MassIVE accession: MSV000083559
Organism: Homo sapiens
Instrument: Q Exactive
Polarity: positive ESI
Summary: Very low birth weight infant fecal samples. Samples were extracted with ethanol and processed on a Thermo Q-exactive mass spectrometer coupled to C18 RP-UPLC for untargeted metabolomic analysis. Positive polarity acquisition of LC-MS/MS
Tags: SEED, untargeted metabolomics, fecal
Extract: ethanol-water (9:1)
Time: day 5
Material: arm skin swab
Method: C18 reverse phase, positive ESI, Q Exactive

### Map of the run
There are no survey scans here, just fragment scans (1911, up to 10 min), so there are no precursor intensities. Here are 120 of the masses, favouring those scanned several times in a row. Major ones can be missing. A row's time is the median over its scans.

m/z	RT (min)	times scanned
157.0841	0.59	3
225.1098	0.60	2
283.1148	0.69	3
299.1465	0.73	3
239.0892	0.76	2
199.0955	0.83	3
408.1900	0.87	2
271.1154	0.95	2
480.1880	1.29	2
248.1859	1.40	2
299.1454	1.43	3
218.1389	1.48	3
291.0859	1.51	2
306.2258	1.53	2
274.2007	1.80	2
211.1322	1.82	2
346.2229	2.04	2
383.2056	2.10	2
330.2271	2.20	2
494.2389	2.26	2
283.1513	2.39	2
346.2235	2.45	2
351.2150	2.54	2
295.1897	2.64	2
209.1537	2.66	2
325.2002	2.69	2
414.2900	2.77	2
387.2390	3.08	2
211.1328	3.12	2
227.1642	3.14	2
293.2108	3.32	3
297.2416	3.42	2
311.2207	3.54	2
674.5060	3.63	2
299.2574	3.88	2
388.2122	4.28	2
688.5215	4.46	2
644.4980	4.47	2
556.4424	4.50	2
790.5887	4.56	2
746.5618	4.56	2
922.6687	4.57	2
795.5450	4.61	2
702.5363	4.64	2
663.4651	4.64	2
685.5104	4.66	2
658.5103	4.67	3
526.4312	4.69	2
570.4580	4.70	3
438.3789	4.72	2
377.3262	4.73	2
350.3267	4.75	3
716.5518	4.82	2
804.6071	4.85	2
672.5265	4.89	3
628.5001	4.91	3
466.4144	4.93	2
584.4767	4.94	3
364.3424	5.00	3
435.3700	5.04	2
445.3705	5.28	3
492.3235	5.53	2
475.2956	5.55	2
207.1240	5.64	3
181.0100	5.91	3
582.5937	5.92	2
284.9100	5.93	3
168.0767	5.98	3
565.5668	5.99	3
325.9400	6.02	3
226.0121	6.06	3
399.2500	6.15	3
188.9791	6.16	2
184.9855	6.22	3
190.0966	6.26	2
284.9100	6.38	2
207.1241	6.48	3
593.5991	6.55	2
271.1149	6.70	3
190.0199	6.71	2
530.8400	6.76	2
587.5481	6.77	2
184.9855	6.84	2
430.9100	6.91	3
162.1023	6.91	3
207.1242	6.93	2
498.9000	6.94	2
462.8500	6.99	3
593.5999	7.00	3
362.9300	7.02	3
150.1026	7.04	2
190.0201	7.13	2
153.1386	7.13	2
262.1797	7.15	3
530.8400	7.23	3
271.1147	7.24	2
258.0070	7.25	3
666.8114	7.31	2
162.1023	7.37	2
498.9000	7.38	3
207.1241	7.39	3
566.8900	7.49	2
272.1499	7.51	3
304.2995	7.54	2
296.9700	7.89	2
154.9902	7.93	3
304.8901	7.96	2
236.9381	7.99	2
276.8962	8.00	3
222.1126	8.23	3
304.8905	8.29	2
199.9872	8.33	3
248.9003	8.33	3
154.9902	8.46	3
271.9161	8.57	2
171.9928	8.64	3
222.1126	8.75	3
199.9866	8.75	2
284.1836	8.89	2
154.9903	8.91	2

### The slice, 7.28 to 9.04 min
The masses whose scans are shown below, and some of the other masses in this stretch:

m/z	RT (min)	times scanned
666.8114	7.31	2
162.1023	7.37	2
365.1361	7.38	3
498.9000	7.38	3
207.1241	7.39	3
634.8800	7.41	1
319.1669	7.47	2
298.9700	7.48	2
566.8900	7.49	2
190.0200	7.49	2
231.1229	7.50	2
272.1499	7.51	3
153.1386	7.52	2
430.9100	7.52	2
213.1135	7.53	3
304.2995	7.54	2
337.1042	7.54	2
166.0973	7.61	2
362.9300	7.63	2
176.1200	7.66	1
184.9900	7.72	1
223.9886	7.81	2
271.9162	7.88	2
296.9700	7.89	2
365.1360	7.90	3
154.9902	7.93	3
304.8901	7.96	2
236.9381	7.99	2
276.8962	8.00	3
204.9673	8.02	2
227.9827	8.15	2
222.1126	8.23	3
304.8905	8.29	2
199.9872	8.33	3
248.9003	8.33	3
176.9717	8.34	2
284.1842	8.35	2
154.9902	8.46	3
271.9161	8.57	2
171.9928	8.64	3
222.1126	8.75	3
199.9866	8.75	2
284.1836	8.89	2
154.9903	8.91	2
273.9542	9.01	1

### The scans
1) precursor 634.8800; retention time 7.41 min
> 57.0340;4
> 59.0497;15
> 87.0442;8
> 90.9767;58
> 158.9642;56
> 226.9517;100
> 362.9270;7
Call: Reads as salt cluster ion.

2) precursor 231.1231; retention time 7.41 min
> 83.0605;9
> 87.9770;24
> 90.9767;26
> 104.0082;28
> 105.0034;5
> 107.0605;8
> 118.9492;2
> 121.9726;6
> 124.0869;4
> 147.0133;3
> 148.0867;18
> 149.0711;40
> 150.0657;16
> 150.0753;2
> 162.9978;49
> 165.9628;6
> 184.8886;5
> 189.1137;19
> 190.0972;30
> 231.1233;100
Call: Composition C12H15N4O+; not identified further. This scan alone may not settle the call.

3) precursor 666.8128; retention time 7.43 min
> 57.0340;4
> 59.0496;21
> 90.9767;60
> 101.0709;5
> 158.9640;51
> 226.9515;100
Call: Reads as inorganic or metal-containing ion.

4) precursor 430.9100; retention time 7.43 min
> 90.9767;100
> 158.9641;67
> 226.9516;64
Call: Reads as salt cluster ion.

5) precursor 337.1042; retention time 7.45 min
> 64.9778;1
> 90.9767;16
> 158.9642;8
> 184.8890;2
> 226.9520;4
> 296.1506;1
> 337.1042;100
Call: Composition C18H18NaO5+; not identified further. Another ion of the same compound would help confirm this.

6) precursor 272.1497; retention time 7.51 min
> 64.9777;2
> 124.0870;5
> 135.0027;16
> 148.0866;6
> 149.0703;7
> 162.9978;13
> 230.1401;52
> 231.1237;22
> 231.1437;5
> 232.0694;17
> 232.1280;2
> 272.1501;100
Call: Ion formula probably C14H18N5O+. Another ion of the same compound would help confirm this.
Assigned peaks:
- 124.0870 C6H10N3+
- 148.0866 C8H10N3+
- 149.0703 C8H9N2O+
- 230.1401 C12H16N5+ (C2H2O lost)
- 231.1237 C12H15N4O+ (C2H3N lost)
- 272.1501 C14H18N5O+ precursor

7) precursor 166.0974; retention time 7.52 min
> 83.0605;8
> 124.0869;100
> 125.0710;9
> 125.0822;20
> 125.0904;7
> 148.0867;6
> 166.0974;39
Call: C8H12N3O+; most likely C8H11N3O as [M+H]+. No structure assigned.
Possible structures for C8H11N3O [M+H]+ (probability):
- N-(2,5-dimethylpyrimidin-4-yl)acetamide, CC(=O)Nc1nc(C)ncc1C (in silico), p=0.09
- CC(=O)Nc1cnc(C)nc1C (in silico), p=0.04
- CC(=O)Nc1nc(C)cnc1C (in silico), p=0.04
- something else, p=0.83
Assigned peaks:
- 83.0605 C4H7N2+ (C4H5NO lost)
- 124.0869 C6H10N3+ (C2H2O lost)
- 125.0710 C6H9N2O+ (C2H3N lost)
- 148.0867 C8H10N3+ (H2O lost)
- 166.0974 C8H12N3O+ precursor

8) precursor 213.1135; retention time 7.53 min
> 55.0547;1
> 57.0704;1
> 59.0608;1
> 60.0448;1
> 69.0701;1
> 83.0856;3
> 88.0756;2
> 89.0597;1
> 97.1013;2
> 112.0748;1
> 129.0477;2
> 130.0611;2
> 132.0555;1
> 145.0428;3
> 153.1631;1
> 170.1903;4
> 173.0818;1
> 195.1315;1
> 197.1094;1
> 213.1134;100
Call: Ion formula probably C12H13N4+. Another ion of the same compound would help confirm this.

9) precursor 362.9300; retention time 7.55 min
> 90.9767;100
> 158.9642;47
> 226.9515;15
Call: Reads as salt cluster ion.

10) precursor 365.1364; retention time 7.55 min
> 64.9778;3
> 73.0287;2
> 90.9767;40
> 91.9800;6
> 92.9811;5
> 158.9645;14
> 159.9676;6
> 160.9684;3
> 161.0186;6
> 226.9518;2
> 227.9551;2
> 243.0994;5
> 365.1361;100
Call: Composition C20H22NaO5+; not identified further. Another ion of the same compound would help confirm this.

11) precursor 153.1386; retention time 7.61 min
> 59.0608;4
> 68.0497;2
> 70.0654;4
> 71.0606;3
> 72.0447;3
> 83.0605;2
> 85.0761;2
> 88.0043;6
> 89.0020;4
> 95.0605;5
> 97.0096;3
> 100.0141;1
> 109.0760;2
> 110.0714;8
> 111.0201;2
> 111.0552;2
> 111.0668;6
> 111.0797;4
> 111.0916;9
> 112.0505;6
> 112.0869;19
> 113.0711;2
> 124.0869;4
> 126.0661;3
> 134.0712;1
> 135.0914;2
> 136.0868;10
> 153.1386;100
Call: Ion formula probably C9H17N2+. This scan alone may not settle the call.

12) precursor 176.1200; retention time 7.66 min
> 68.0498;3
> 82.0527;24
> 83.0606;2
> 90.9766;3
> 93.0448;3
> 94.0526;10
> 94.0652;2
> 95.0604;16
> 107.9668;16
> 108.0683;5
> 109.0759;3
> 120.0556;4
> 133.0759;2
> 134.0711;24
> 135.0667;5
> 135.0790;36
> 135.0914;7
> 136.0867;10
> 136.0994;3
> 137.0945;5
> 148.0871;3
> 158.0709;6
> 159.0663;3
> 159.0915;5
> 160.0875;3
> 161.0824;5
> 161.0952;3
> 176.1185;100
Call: C10H14N3+; most likely C10H13N3 as [M+H]+. No structure assigned.
Assigned peaks:
- 68.0498 C4H6N+
- 83.0606 C4H7N2+ (C6H7N lost)
- 93.0448 C5H5N2+ (C5H9N lost)
- 94.0526 C5H6N2+•
- 94.0652 C6H8N+ (C4H6N2 lost)
- 95.0604 C5H7N2+ (C5H7N lost)
- 108.0683 C6H8N2+•
- 109.0759 C6H9N2+ (C4H5N lost)
- 120.0556 C6H6N3+ (C4H8 lost)
- 133.0759 C8H9N2+ (C2H5N lost)
- 134.0711 C7H8N3+ (C3H6 lost)
- 135.0790 C7H9N3+•
- 135.0914 C8H11N2+ (C2H3N lost)
- 136.0867 C7H10N3+ (C3H4 lost)
- 137.0945 C7H11N3+•
- 148.0871 C8H10N3+ (C2H4 lost)
- 159.0915 C10H11N2+ (NH3 lost)
- 160.0875 C9H10N3+ (CH4 lost)
- 176.1185 C10H14N3+ precursor

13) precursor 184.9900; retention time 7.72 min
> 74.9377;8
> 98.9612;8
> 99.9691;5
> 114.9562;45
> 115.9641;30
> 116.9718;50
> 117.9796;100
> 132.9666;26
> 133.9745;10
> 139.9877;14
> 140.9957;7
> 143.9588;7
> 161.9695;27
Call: Reads as inorganic or metal-containing ion.

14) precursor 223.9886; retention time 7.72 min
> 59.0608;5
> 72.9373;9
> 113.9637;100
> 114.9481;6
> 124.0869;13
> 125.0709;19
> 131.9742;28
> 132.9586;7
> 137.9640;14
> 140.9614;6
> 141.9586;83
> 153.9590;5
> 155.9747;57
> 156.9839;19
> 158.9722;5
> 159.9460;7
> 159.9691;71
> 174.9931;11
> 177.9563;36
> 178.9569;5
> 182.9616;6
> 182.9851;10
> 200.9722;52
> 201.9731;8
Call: Reads as inorganic or metal-containing ion.

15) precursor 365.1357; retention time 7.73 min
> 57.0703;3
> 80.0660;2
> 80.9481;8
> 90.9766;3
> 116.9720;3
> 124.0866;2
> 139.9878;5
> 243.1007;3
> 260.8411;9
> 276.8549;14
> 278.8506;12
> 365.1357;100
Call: Composition C20H22NaO5+; not identified further. Another ion of the same compound would help confirm this.

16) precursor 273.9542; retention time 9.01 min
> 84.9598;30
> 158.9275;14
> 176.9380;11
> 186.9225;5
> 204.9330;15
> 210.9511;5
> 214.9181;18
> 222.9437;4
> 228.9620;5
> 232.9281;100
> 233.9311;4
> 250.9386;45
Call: Reads as inorganic or metal-containing ion.

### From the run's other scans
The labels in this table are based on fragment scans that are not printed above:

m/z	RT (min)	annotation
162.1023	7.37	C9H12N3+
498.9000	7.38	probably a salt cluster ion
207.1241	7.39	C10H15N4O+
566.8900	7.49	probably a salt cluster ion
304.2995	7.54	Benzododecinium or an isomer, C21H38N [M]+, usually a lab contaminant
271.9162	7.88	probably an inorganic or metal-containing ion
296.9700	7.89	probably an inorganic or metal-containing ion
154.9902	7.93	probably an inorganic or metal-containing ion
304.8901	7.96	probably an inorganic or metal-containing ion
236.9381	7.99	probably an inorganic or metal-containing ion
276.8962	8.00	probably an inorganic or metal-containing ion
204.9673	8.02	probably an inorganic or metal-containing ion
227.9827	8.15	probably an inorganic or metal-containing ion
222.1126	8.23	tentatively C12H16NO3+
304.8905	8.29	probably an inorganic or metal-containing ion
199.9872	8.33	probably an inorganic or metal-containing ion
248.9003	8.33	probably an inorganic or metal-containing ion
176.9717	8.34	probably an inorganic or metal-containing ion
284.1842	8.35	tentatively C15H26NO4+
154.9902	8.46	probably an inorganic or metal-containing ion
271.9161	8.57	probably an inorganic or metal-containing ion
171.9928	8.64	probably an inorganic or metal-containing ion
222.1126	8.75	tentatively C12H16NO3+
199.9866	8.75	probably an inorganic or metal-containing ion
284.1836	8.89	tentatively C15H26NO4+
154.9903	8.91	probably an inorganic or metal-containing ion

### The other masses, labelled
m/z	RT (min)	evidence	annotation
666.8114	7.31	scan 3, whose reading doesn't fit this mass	no label
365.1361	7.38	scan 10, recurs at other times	probably C20H22NaO5+ (perhaps background, or a peak's tail)
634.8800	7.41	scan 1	probably a salt cluster ion
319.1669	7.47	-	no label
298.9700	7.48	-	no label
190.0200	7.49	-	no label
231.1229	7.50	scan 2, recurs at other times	probably C12H15N4O+ (perhaps background, or a peak's tail)
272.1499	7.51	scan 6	tentatively C14H18N5O+
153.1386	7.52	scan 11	tentatively C9H17N2+
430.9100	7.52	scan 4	probably a salt cluster ion
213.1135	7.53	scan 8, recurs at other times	tentatively C12H13N4+ (perhaps background, or a peak's tail)
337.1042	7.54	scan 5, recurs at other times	probably C18H18NaO5+ (perhaps background, or a peak's tail)
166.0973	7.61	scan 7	probably C8H11N3O [M+H]+
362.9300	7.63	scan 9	probably a salt cluster ion
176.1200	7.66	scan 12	probably C10H13N3 [M+H]+
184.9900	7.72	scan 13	probably an inorganic or metal-containing ion
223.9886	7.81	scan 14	probably an inorganic or metal-containing ion
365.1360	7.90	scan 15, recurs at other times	probably C20H22NaO5+ (perhaps background, or a peak's tail)
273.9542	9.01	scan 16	probably an inorganic or metal-containing ion